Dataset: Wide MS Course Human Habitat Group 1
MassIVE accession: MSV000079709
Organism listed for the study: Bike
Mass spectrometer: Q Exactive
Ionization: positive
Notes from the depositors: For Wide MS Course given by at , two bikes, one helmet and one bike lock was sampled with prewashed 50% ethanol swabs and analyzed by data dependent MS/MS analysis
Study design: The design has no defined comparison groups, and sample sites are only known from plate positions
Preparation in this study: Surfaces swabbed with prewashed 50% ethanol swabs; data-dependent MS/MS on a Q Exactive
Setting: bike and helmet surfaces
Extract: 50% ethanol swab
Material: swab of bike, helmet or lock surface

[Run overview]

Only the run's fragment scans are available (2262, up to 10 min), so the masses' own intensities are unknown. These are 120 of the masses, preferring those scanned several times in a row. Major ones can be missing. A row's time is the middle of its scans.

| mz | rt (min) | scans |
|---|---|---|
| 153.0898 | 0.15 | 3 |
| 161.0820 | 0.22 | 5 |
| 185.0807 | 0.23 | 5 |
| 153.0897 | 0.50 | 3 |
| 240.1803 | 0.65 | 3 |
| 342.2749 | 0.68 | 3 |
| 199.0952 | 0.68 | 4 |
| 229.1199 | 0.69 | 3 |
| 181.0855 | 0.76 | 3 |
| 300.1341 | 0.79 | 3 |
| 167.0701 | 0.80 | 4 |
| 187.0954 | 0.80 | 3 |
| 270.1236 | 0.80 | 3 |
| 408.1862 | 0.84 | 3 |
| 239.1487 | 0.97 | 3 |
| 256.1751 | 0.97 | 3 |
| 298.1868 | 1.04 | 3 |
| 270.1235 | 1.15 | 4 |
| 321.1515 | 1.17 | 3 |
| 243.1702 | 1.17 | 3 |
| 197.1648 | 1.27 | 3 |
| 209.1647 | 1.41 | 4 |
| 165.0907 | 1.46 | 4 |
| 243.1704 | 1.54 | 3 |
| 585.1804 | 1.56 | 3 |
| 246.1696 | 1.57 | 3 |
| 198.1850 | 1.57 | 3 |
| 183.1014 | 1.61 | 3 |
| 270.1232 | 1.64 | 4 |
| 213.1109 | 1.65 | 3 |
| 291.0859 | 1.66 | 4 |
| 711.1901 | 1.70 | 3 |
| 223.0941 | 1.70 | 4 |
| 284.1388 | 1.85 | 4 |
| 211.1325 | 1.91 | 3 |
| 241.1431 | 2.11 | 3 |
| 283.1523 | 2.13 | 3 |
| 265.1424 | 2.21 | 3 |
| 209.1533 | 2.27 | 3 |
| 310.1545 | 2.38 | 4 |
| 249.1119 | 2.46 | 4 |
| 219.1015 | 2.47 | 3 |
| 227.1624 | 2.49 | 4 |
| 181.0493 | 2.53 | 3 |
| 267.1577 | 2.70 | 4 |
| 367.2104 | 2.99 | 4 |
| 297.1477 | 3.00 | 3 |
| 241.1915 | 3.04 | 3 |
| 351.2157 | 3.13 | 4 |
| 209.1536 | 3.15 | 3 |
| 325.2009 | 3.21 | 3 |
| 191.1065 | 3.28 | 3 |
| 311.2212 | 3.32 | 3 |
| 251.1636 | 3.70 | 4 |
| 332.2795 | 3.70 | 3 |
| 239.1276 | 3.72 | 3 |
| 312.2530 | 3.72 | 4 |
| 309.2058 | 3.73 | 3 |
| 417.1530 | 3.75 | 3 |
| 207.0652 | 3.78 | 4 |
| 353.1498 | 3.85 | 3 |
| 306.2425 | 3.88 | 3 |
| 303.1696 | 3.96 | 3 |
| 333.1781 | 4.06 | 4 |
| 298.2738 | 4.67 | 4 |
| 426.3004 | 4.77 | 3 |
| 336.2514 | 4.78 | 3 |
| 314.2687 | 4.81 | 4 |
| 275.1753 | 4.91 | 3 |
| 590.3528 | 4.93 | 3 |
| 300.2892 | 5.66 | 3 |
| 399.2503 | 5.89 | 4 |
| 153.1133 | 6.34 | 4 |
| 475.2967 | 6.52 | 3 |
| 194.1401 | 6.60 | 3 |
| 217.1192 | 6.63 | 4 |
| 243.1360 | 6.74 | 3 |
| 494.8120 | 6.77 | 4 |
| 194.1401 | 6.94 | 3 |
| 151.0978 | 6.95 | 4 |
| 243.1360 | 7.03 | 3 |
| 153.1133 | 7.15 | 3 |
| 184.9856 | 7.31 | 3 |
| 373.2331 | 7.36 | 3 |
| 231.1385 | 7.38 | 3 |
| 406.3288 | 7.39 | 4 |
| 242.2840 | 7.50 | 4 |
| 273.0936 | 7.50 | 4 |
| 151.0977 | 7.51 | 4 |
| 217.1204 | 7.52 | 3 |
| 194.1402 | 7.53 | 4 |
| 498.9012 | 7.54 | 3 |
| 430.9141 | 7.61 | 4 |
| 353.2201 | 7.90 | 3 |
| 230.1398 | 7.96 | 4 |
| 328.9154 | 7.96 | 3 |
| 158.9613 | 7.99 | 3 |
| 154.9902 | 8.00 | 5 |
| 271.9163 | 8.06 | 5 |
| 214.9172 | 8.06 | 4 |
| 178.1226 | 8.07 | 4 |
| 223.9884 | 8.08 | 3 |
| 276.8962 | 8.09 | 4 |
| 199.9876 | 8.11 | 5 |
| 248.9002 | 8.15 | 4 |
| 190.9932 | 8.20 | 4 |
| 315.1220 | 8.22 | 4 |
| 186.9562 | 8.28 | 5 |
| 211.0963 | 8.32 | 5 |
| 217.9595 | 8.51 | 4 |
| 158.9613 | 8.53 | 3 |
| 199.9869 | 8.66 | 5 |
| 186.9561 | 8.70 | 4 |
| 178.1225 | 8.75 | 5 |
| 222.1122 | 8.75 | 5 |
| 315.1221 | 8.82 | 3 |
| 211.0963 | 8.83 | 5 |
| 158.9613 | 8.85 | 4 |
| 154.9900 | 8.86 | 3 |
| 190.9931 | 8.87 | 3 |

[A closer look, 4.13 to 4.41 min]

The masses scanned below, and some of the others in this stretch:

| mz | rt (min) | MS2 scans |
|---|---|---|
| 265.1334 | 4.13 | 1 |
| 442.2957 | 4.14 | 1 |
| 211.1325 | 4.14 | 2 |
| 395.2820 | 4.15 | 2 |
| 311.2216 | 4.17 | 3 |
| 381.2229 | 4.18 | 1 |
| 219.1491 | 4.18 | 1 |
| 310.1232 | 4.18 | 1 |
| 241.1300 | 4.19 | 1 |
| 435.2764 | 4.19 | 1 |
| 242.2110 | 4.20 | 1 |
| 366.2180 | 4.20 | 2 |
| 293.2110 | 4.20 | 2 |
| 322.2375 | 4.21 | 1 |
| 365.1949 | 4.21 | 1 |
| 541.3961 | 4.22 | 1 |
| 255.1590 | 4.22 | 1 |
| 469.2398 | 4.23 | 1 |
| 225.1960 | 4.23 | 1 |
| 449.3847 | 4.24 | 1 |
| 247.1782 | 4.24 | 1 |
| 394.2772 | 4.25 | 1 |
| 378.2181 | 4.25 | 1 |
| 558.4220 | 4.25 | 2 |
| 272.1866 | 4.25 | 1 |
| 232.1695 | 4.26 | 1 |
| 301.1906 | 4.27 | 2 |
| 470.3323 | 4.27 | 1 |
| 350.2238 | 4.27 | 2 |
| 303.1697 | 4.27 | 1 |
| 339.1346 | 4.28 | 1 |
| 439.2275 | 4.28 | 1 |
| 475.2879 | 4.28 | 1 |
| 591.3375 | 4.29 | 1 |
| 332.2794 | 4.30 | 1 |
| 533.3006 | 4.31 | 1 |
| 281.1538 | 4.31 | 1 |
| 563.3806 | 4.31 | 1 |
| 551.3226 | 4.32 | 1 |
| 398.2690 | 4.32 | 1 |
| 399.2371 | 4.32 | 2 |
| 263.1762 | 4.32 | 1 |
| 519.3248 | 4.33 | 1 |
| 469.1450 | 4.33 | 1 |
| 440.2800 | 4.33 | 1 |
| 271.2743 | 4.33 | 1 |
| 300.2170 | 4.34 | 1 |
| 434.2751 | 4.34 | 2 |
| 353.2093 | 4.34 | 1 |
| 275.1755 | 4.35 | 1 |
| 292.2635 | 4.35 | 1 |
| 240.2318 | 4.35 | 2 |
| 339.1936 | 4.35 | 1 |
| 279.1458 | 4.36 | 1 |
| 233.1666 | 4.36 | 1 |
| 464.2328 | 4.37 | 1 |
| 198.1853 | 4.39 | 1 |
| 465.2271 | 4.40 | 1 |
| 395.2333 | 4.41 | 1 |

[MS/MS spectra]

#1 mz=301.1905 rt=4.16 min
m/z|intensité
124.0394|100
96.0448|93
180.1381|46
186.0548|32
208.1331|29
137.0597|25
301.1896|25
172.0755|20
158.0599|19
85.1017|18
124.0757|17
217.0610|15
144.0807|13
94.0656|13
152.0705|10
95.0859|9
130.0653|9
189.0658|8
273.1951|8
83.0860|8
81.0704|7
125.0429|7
Tentative composition C18H25N2O2+. A better scan would help confirm this. (p = 0.58).
Peak formulas, by exact mass:
301.1896 C18H25N2O2+ precursor
273.1951 C17H25N2O+ loss of CO
208.1331 C12H18NO2+ loss of C6H7N
189.0658 C10H9N2O2+
186.0548 C11H8NO2+
180.1381 C11H18NO+
172.0755 C11H10NO+
158.0599 C10H8NO+
152.0705 C8H10NO2+
144.0807 C10H10N+
137.0597 C8H9O2+
130.0653 C9H8N+
124.0757 C7H10NO+
124.0394 C6H6NO2+
96.0448 C5H6NO+
95.0859 C7H11+
94.0656 C6H8N+
85.1017 C6H13+
83.0860 C6H11+
81.0704 C6H9+

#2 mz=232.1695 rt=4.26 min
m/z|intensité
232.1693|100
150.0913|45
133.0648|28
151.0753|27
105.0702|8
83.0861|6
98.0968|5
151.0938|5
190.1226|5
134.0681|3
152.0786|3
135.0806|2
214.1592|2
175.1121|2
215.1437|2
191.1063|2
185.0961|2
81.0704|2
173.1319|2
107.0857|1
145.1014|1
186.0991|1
C15H22NO+; most likely C15H21NO as [M+H]+. No structure assigned. (p = 0.80).
Peak formulas, by exact mass:
232.1693 C15H22NO+ precursor
214.1592 C15H20N+ loss of H2O
190.1226 C12H16NO+ loss of C3H6
175.1121 C12H15O+ loss of C3H7N
150.0913 C9H12NO+ loss of C6H10
135.0806 C9H11O+ loss of C6H11N
133.0648 C9H9O+ loss of C6H13N
105.0702 C8H9+
98.0968 C6H12N+
83.0861 C6H11+

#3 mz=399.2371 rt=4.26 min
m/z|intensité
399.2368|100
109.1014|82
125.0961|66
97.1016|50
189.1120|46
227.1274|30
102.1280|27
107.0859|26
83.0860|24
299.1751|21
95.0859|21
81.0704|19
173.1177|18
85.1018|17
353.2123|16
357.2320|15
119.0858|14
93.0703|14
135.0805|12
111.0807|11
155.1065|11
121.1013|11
C21H35O7+; most likely C21H34O7 as [M+H]+. No structure assigned. (p = 0.71).
Peak formulas, by exact mass:
399.2368 C21H35O7+ precursor
227.1274 C12H19O4+
189.1120 C9H17O4+
173.1177 C9H17O3+
155.1065 C9H15O2+
135.0805 C9H11O+
125.0961 C8H13O+
121.1013 C9H13+
119.0858 C9H11+
111.0807 C7H11O+
109.1014 C8H13+
107.0859 C8H11+
97.1016 C7H13+
95.0859 C7H11+
93.0703 C7H9+
85.1018 C6H13+
83.0860 C6H11+
81.0704 C6H9+

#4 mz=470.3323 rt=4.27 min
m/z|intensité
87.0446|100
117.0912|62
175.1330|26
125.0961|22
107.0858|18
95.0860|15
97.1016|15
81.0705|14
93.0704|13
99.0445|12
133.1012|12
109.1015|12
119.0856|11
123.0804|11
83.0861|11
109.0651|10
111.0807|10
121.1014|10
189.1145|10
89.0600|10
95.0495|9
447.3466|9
By mass alone: 133.1012 C10H13+, 125.0961 C8H13O+, 123.0804 C8H11O+, 121.1014 C9H13+, 119.0856 C9H11+, 117.0912 C6H13O2+, 111.0807 C7H11O+, 109.1015 C8H13+, 109.0651 C7H9O+, 107.0858 C8H11+, 99.0445 C5H7O2+, 97.1016 C7H13+, 95.0860 C7H11+, 95.0495 C6H7O+, 93.0704 C7H9+, 89.0600 C4H9O2+, 87.0446 C4H7O2+, 83.0861 C6H11+, 81.0705 C6H9+. Ranked ion formulas (unconfirmed): C22H48NO9+, score 0.50.

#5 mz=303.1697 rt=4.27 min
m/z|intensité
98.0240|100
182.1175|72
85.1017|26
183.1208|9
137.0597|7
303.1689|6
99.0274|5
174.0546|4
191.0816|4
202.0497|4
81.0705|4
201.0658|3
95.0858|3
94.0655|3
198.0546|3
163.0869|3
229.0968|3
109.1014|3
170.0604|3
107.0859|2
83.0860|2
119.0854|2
Tentative composition C17H23N2O3+. (p = 0.64).
Peak formulas, by exact mass:
303.1689 C17H23N2O3+ precursor
191.0816 C10H11N2O2+
182.1175 C10H16NO2+
174.0546 C10H8NO2+
137.0597 C8H9O2+
98.0240 C4H4NO2+
85.1017 C6H13+

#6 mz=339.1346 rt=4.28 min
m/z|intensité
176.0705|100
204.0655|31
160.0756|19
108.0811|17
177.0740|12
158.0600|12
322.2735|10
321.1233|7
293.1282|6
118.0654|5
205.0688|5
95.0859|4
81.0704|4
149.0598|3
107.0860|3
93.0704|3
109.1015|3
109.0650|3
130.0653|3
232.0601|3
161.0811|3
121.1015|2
C19H19N2O4+; most likely C19H18N2O4 as [M+H]+. No structure assigned. (p = 0.95).
Peak formulas, by exact mass:
321.1233 C19H17N2O3+ loss of H2O
293.1282 C18H17N2O2+ loss of CH2O2
204.0655 C11H10NO3+
176.0705 C10H10NO2+
160.0756 C10H10NO+
158.0600 C10H8NO+
118.0654 C8H8N+
108.0811 C7H10N+
95.0859 C7H11+

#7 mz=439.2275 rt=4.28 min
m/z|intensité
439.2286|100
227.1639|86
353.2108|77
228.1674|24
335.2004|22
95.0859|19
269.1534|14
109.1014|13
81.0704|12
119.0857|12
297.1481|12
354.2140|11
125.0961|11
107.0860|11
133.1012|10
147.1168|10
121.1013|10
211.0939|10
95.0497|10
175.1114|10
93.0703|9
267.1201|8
By mass alone: 147.1168 C11H15+, 133.1012 C10H13+, 125.0961 C8H13O+, 121.1013 C9H13+, 119.0857 C9H11+, 109.1014 C8H13+, 107.0860 C8H11+, 95.0859 C7H11+, 95.0497 C6H7O+, 93.0703 C7H9+, 81.0704 C6H9+.

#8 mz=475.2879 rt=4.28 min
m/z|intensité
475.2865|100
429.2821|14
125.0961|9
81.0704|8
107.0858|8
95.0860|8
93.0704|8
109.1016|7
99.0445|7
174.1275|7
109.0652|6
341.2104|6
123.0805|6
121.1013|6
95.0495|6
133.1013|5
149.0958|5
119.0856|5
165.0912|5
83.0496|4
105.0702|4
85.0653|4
Precursor loses CH2O2 to 429.2821. By mass alone: 174.1275 C12H16N+, 133.1013 C10H13+, 125.0961 C8H13O+, 123.0805 C8H11O+, 121.1013 C9H13+, 119.0856 C9H11+, 109.1016 C8H13+, 109.0652 C7H9O+, 107.0858 C8H11+, 105.0702 C8H9+, 99.0445 C5H7O2+, 95.0860 C7H11+, 95.0495 C6H7O+, 93.0704 C7H9+, 85.0653 C5H9O+, 83.0496 C5H7O+, 81.0704 C6H9+. Ranked ion formulas (unconfirmed): C28H43O4S+, score 0.50.

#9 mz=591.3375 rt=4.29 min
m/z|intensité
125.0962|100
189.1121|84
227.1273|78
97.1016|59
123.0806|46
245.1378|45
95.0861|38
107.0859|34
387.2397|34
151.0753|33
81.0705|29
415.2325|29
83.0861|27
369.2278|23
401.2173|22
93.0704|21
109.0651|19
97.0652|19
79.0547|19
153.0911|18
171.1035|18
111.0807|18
Ranked ion formulas (unconfirmed): C29H51O12+, score 0.73. The first would be C29H50O12 as [M+H]+. Under C29H51O12+: assigned ions: 415.2325 C21H35O8+, 401.2173 C20H33O8+, 369.2278 C20H33O6+, 245.1378 C12H21O5+, 227.1273 C12H19O4+, 189.1121 C9H17O4+, 153.0911 C9H13O2+, 151.0753 C9H11O2+, 125.0962 C8H13O+, 123.0806 C8H11O+, 111.0807 C7H11O+, 109.0651 C7H9O+, 107.0859 C8H11+, 97.1016 C7H13+, 97.0652 C6H9O+, 95.0861 C7H11+, 93.0704 C7H9+, 83.0861 C6H11+, 81.0705 C6H9+, 79.0547 C6H7+.

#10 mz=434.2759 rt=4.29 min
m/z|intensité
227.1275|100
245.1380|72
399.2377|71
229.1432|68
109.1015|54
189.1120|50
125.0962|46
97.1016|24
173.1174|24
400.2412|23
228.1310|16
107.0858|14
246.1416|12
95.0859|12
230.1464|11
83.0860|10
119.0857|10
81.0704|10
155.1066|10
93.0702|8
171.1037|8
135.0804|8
C21H40NO8+; most likely C21H36O8 as [M+NH4]+. No structure assigned. (p = 0.99).
Peak formulas, by exact mass:
399.2377 C21H35O7+ loss of H2O + NH3
245.1380 C12H21O5+
229.1432 C12H21O4+
227.1275 C12H19O4+
189.1120 C9H17O4+
173.1174 C9H17O3+
155.1066 C9H15O2+
135.0804 C9H11O+
125.0962 C8H13O+
119.0857 C9H11+
109.1015 C8H13+
107.0858 C8H11+
97.1016 C7H13+
95.0859 C7H11+
93.0702 C7H9+
83.0860 C6H11+
81.0704 C6H9+

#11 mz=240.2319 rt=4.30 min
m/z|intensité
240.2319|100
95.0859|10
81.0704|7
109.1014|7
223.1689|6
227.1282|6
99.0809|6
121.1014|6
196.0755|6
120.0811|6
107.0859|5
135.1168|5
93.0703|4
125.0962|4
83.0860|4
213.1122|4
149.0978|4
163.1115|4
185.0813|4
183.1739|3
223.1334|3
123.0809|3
Tentative composition C15H30NO+.

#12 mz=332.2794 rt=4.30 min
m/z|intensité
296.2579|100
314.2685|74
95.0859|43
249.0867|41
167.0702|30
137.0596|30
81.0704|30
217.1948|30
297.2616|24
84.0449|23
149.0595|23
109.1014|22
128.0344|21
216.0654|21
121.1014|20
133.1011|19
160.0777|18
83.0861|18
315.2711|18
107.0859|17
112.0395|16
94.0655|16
C18H38NO4+; most likely C18H37NO4 as [M+H]+. No structure assigned. (p = 0.80).
Peak formulas, by exact mass:
314.2685 C18H36NO3+ loss of H2O
296.2579 C18H34NO2+ loss of 2 H2O
217.1948 C16H25+
137.0596 C8H9O2+
133.1011 C10H13+
121.1014 C9H13+
112.0395 C5H6NO2+
109.1014 C8H13+
107.0859 C8H11+
95.0859 C7H11+
94.0655 C6H8N+
84.0449 C4H6NO+
83.0861 C6H11+
81.0704 C6H9+

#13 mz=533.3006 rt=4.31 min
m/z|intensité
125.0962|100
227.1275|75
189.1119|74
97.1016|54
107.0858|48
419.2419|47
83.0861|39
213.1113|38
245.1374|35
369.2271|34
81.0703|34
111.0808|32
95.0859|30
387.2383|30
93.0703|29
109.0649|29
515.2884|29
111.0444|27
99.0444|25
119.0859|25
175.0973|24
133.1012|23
By mass alone: 133.1012 C10H13+, 125.0962 C8H13O+, 119.0859 C9H11+, 111.0808 C7H11O+, 111.0444 C6H7O2+, 109.0649 C7H9O+, 107.0858 C8H11+, 99.0444 C5H7O2+, 97.1016 C7H13+, 95.0859 C7H11+, 93.0703 C7H9+, 83.0861 C6H11+, 81.0703 C6H9+. Ranked ion formulas (unconfirmed): C23H51O9P2+, score 0.33.

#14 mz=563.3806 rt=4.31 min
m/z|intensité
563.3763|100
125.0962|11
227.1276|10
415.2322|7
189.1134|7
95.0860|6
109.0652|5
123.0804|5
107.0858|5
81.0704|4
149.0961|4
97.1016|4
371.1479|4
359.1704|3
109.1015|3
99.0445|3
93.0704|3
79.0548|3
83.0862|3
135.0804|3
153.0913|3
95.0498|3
By mass alone: 149.0961 C10H13O+, 135.0804 C9H11O+, 125.0962 C8H13O+, 123.0804 C8H11O+, 109.1015 C8H13+, 109.0652 C7H9O+, 107.0858 C8H11+, 99.0445 C5H7O2+, 97.1016 C7H13+, 95.0860 C7H11+, 95.0498 C6H7O+, 93.0704 C7H9+, 83.0862 C6H11+, 81.0704 C6H9+, 79.0548 C6H7+.

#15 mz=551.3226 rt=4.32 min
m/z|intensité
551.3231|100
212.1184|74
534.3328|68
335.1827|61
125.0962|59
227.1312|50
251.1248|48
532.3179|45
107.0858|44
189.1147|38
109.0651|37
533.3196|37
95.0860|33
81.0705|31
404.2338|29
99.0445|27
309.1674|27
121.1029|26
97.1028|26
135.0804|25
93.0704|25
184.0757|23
By mass alone: 135.0804 C9H11O+, 125.0962 C8H13O+, 109.0651 C7H9O+, 107.0858 C8H11+, 99.0445 C5H7O2+, 95.0860 C7H11+, 93.0704 C7H9+, 81.0705 C6H9+.

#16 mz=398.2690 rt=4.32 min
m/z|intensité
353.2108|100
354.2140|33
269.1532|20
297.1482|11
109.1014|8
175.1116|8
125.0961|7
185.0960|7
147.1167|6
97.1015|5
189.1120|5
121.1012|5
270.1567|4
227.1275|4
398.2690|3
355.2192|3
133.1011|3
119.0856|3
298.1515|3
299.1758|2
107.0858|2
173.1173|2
The ion is C25H36NO3+. (p = 0.99).
Peak formulas, by exact mass:
398.2690 C25H36NO3+ precursor
353.2108 C23H29O3+ loss of C2H7N
297.1482 C19H21O3+
269.1532 C18H21O2+
185.0960 C13H13O+
175.1116 C12H15O+
147.1167 C11H15+
125.0961 C8H13O+
121.1012 C9H13+
109.1014 C8H13+
97.1015 C7H13+

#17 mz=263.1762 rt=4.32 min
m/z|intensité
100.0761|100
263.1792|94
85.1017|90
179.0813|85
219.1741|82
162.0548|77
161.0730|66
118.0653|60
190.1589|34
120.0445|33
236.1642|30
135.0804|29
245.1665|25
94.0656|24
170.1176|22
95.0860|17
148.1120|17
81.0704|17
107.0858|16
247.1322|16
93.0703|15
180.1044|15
Precursor loses H2O to 245.1665. Ranked ion formulas (unconfirmed): C15H23N2O2+, score 0.57. Under C15H23N2O2+: assigned ions: 236.1642 C14H22NO2+, 190.1589 C13H20N+, 179.0813 C9H11N2O2+, 170.1176 C9H16NO2+, 162.0548 C9H8NO2+, 148.1120 C10H14N+, 135.0804 C9H11O+, 120.0445 C7H6NO+, 118.0653 C8H8N+, 107.0858 C8H11+, 100.0761 C5H10NO+, 95.0860 C7H11+, 94.0656 C6H8N+, 93.0703 C7H9+, 85.1017 C6H13+, 81.0704 C6H9+.

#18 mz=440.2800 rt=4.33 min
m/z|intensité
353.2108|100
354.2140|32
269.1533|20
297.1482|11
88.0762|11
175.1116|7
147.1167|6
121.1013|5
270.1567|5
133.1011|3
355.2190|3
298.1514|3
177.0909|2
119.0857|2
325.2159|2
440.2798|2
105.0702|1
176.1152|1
Tentative composition C27H38NO4+. (p = 0.51).
Peak formulas, by exact mass:
440.2798 C27H38NO4+ precursor
353.2108 C23H29O3+ loss of C4H9NO
297.1482 C19H21O3+
269.1533 C18H21O2+
175.1116 C12H15O+
147.1167 C11H15+
121.1013 C9H13+
88.0762 C4H10NO+

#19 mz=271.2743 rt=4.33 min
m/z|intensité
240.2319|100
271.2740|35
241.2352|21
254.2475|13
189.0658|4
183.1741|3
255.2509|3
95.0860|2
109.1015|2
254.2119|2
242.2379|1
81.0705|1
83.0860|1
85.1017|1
[M+H]+ of C16H34N2O; a weak lead is N-[3-(methylamino)propyl]dodecanamide, CCCCCCCCCCCC(=O)NCCCNC or something close to it. (p = 0.65).
Peak formulas, by exact mass:
271.2740 C16H35N2O+ precursor
254.2475 C16H32NO+ loss of NH3
240.2319 C15H30NO+ loss of CH5N

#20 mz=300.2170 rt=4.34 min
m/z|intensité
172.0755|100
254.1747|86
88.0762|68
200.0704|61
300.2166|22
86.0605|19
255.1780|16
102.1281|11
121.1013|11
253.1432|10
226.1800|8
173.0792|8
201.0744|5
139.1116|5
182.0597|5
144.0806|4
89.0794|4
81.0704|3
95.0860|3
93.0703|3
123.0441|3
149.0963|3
C16H30NO4+; most likely C16H29NO4 as [M+H]+. No structure assigned. (p = 0.81).
Ranked candidates for C16H29NO4 [M+H]+:
ethyl 10-morpholin-4-yl-10-oxodecanoate, CCOC(=O)CCCCCCCCC(=O)N1CCOCC1, p=14%
ethyl 2-(4-morpholin-4-yl-2-propan-2-yloxan-4-yl)acetate, CCOC(=O)CC1(N2CCOCC2)CCOC(C(C)C)C1, p=3%
not listed, p=83%
Peak formulas, by exact mass:
300.2166 C16H30NO4+ precursor
254.1747 C14H24NO3+ loss of C2H6O
226.1800 C13H24NO2+ loss of C3H6O2
144.0806 C10H10N+
139.1116 C9H15O+
121.1013 C9H13+
102.1281 C6H16N+
88.0762 C4H10NO+
86.0605 C4H8NO+

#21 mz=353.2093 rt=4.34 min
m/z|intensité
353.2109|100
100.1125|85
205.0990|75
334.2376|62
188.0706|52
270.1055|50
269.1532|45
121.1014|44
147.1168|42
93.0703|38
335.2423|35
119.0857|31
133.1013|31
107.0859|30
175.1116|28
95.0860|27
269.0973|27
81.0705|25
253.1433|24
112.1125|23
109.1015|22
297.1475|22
Precursor loses C4H8 to 297.1475. By mass alone: 147.1168 C11H15+, 133.1013 C10H13+, 121.1014 C9H13+, 119.0857 C9H11+, 112.1125 C7H14N+, 109.1015 C8H13+, 107.0859 C8H11+, 100.1125 C6H14N+, 95.0860 C7H11+, 93.0703 C7H9+, 81.0705 C6H9+.

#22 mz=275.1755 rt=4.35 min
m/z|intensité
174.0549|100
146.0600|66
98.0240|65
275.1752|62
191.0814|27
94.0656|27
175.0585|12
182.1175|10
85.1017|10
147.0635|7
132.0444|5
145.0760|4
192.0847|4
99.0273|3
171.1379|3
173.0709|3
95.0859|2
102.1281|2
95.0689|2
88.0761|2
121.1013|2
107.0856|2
C16H23N2O2+; most likely C16H22N2O2 as [M+H]+. No structure assigned. (p = 0.75).
Peak formulas, by exact mass:
275.1752 C16H23N2O2+ precursor
191.0814 C10H11N2O2+ loss of C6H12
182.1175 C10H16NO2+ loss of C6H7N
174.0549 C10H8NO2+
146.0600 C9H8NO+
145.0760 C9H9N2+
132.0444 C8H6NO+
98.0240 C4H4NO2+
94.0656 C6H8N+
85.1017 C6H13+

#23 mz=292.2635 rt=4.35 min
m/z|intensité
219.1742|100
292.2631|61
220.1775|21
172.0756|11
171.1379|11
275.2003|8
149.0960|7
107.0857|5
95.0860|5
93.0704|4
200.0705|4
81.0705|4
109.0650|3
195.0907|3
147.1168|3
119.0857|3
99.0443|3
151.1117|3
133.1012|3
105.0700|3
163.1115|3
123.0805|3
The ion is C19H34NO+. (p = 1.00).
Peak formulas, by exact mass:
292.2631 C19H34NO+ precursor
219.1742 C15H23O+ loss of C4H11N
149.0960 C10H13O+
107.0857 C8H11+
95.0860 C7H11+
93.0704 C7H9+

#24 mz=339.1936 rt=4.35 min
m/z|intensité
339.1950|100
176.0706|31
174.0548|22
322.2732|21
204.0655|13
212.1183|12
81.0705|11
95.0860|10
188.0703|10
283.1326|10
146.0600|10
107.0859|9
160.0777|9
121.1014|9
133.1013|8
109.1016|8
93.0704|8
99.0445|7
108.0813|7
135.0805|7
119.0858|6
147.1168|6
Tentative composition C20H28NaO3+. This ion alone may not settle the call. (p = 0.63).
Peak formulas, by exact mass:
339.1950 C20H28NaO3+ precursor
147.1168 C11H15+
135.0805 C9H11O+
133.1013 C10H13+
121.1014 C9H13+
119.0858 C9H11+
109.1016 C8H13+
107.0859 C8H11+
99.0445 C5H7O2+
95.0860 C7H11+
93.0704 C7H9+
81.0705 C6H9+

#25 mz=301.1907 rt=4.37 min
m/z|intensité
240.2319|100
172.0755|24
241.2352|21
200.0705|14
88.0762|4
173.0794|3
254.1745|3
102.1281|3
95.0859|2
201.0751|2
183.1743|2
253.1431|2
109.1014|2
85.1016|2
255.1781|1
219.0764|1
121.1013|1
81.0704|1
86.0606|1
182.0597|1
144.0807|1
Tentative composition C18H25N2O2+. A better scan would help confirm this. Some main peaks are unassigned, so the spectrum may be mixed.

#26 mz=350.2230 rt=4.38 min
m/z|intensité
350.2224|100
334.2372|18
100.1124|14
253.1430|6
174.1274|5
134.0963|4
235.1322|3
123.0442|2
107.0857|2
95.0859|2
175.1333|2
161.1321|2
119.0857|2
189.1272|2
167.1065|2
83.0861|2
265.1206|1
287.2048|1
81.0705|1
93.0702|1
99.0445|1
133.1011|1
By mass alone: 174.1274 C12H16N+, 161.1321 C12H17+, 134.0963 C9H12N+, 133.1011 C10H13+, 123.0442 C7H7O2+, 119.0857 C9H11+, 107.0857 C8H11+, 100.1124 C6H14N+, 99.0445 C5H7O2+, 95.0859 C7H11+, 93.0702 C7H9+, 83.0861 C6H11+, 81.0705 C6H9+.

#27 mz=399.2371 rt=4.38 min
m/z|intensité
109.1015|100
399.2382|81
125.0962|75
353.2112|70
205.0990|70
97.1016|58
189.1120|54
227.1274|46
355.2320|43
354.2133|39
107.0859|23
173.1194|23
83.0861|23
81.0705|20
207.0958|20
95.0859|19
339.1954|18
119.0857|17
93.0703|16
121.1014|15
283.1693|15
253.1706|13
Appears at about the same time as scan 10, and the two masses fit one molecule, C21H36O8, as [M+NH4]+ there and [M+H-H2O]+ here. So this ion is probably C21H35O7+.
Peak formulas, by exact mass:
399.2382 C21H35O7+ precursor
283.1693 C19H23O2+
227.1274 C12H19O4+
189.1120 C9H17O4+
125.0962 C8H13O+
121.1014 C9H13+
119.0857 C9H11+
109.1015 C8H13+
107.0859 C8H11+
97.1016 C7H13+
95.0859 C7H11+
93.0703 C7H9+
83.0861 C6H11+
81.0705 C6H9+

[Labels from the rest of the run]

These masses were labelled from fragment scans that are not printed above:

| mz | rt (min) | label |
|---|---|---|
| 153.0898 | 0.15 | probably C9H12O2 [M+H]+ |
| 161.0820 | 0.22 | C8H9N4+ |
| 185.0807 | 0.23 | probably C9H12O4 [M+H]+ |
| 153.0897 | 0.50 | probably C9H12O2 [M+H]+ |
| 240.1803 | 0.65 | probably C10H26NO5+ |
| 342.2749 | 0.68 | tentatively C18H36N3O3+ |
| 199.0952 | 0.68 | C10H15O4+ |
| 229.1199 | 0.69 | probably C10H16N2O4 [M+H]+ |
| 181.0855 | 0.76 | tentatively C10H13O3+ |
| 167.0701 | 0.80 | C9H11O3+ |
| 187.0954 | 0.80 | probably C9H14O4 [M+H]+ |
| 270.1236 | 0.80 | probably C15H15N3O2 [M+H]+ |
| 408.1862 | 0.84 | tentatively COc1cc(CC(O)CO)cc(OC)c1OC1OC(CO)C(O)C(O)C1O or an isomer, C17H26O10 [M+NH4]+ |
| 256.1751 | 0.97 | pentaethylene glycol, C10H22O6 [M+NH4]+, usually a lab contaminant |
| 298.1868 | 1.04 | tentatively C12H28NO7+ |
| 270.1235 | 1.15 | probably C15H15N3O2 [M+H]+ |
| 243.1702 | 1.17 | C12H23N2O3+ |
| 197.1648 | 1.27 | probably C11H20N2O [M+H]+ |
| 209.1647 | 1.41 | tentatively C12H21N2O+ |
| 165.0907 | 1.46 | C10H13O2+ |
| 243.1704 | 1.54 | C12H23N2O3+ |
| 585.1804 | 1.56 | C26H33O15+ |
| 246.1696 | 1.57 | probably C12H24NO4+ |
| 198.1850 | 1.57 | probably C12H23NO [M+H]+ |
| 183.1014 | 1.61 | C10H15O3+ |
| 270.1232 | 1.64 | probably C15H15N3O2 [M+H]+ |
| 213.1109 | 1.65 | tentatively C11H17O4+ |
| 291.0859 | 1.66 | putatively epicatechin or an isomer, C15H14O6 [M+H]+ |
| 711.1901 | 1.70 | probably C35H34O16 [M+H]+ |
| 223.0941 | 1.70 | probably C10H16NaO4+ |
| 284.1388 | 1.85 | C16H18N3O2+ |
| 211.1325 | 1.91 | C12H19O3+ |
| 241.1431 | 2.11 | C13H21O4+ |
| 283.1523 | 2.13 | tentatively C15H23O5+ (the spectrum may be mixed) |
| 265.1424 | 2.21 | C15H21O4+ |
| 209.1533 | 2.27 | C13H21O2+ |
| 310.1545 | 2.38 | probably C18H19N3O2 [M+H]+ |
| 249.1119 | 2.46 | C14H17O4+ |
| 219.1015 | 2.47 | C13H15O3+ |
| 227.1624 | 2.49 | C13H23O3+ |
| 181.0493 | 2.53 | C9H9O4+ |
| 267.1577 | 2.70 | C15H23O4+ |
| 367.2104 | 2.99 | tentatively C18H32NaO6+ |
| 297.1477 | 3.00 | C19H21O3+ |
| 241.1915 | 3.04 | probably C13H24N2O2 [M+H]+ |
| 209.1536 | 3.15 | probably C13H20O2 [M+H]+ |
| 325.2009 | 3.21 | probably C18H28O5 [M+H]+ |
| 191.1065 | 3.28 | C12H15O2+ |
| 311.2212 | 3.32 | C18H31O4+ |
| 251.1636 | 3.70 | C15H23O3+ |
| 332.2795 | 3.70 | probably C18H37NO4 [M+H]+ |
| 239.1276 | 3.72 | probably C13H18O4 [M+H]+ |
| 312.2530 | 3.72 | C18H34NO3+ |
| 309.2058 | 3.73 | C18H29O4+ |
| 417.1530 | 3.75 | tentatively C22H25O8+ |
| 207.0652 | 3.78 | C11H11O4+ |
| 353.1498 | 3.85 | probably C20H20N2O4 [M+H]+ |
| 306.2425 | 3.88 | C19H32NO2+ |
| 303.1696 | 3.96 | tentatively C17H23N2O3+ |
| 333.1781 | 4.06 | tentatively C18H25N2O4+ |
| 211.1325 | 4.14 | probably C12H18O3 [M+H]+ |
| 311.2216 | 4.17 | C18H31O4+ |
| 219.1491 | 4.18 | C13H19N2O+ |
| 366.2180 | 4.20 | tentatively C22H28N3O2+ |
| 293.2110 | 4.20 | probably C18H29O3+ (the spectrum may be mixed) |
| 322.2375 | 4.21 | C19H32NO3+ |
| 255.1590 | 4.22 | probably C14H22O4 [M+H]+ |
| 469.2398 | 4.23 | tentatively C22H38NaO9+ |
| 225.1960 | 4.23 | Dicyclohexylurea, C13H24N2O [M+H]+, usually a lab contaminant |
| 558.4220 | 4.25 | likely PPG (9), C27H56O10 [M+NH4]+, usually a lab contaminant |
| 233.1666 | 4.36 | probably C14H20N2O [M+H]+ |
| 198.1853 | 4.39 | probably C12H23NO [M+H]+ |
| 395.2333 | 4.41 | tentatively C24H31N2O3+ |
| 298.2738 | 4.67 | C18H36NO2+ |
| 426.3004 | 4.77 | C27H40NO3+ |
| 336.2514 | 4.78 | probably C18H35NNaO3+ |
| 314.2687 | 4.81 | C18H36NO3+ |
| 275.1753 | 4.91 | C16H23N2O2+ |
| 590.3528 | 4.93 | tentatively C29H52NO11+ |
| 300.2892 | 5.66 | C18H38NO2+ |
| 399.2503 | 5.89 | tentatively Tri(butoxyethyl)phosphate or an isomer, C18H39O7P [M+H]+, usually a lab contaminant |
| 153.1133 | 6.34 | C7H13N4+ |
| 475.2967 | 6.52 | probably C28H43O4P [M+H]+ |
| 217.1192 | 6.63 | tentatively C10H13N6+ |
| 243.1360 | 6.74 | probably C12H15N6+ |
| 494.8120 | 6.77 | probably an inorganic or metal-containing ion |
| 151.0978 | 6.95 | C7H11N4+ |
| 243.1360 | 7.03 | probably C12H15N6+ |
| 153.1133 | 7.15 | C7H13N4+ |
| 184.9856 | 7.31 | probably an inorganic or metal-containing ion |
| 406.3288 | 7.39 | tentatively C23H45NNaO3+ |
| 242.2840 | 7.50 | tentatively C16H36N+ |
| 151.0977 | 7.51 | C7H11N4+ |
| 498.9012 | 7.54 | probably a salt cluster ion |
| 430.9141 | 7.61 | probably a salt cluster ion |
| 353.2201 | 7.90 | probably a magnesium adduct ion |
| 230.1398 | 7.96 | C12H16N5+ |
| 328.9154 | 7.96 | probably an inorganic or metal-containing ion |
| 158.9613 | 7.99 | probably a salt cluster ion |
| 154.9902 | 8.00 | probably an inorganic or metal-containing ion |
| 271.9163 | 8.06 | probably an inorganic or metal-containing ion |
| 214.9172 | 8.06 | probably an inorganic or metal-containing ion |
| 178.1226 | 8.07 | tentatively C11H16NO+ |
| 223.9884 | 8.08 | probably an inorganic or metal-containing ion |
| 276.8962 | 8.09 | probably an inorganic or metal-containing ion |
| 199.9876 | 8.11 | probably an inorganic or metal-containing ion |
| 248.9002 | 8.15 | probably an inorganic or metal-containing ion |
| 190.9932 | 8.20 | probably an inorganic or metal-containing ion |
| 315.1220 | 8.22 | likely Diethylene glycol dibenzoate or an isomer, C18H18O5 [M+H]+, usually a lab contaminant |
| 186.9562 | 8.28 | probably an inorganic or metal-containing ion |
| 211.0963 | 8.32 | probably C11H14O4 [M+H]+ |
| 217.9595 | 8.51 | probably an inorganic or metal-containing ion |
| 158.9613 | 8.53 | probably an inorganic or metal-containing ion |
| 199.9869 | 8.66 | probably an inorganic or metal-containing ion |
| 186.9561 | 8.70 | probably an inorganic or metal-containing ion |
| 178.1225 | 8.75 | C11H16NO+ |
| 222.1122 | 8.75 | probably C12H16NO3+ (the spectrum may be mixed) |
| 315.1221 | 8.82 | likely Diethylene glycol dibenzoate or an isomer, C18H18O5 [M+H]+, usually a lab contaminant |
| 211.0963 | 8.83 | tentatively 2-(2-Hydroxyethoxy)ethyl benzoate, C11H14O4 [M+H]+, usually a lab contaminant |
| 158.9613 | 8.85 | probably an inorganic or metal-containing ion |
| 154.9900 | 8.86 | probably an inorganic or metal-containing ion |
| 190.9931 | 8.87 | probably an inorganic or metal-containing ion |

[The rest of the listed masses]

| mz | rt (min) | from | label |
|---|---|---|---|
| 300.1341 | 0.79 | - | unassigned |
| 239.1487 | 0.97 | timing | probably [M+H]+ of the molecule that gives 256.1751 (pentaethylene glycol), usually a lab contaminant |
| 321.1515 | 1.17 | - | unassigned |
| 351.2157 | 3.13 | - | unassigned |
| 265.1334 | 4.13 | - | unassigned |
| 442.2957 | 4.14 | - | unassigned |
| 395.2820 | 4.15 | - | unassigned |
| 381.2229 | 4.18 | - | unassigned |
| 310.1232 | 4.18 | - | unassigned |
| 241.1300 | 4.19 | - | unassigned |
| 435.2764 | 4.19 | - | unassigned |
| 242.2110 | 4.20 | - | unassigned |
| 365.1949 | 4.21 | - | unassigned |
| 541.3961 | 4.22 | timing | probably [M+H]+ of the molecule that gives 558.4220 (likely PPG (9)), usually a lab contaminant |
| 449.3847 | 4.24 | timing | probably [2M+H]+ of the molecule that gives 225.1960 (Dicyclohexylurea), usually a lab contaminant |
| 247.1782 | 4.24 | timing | probably [M+Na]+ of the molecule that gives 225.1960 (Dicyclohexylurea), usually a lab contaminant |
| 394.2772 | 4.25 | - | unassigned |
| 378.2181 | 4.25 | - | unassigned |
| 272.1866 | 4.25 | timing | probably [M+NH4]+ of the molecule that gives 255.1590 (C14H22O4) |
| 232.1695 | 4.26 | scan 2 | probably C15H21NO [M+H]+ |
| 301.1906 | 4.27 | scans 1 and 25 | tentatively C18H25N2O2+ |
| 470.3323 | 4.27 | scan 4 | unassigned |
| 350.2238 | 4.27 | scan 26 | unassigned |
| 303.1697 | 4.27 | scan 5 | tentatively C17H23N2O3+ |
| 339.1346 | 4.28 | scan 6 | probably C19H18N2O4 [M+H]+ |
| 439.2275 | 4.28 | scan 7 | unassigned |
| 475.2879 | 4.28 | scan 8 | unassigned |
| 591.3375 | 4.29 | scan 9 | unassigned |
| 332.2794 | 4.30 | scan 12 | probably C18H37NO4 [M+H]+ |
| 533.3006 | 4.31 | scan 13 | unassigned |
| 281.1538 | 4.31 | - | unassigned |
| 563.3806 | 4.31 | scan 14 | unassigned |
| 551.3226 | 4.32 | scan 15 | unassigned |
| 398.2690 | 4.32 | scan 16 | C25H36NO3+ |
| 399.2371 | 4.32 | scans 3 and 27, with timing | probably [M+H-H2O]+ of the molecule that gives 434.2751 (C21H36O8) |
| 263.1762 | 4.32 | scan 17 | unassigned |
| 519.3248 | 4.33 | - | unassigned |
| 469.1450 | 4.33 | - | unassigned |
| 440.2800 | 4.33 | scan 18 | tentatively C27H38NO4+ |
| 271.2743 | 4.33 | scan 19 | tentatively N-[3-(methylamino)propyl]dodecanamide or an isomer, C16H34N2O [M+H]+, usually a lab contaminant |
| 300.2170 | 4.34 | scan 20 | probably C16H29NO4 [M+H]+ |
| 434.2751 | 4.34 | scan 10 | probably C21H36O8 [M+NH4]+ |
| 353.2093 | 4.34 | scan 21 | unassigned |
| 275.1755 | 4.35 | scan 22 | probably C16H22N2O2 [M+H]+ |
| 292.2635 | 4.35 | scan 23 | C19H34NO+ |
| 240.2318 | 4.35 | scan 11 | tentatively C15H30NO+ |
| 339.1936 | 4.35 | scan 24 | tentatively C20H28NaO3+ |
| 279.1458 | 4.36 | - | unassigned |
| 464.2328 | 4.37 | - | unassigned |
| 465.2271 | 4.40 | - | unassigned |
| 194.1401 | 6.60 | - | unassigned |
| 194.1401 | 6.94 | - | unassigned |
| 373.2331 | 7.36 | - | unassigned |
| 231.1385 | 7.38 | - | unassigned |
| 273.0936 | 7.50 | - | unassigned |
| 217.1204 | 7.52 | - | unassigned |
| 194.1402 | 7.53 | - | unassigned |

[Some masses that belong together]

- At 0.97 min, 2 masses probably come from one molecule, pentaethylene glycol (C10H22O6), usually a lab contaminant: 256.1751 [M+NH4]+ and 239.1487 [M+H]+.
- At 4.22 min, 2 masses probably come from one molecule, C14H22O4: 255.1590 [M+H]+ and 272.1866 [M+NH4]+.
- At 4.23 min, 3 masses probably come from one molecule, Dicyclohexylurea (C13H24N2O), usually a lab contaminant: 225.1960 [M+H]+, 247.1782 [M+Na]+ and 449.3847 [2M+H]+.
- At 4.25 min, 2 masses probably come from one molecule, likely PPG (9) (C27H56O10), usually a lab contaminant: 558.4220 [M+NH4]+ and 541.3961 [M+H]+.
- At 4.34 min, 2 masses probably come from one molecule, C21H36O8: 434.2751 [M+NH4]+ and 399.2371 [M+H-H2O]+.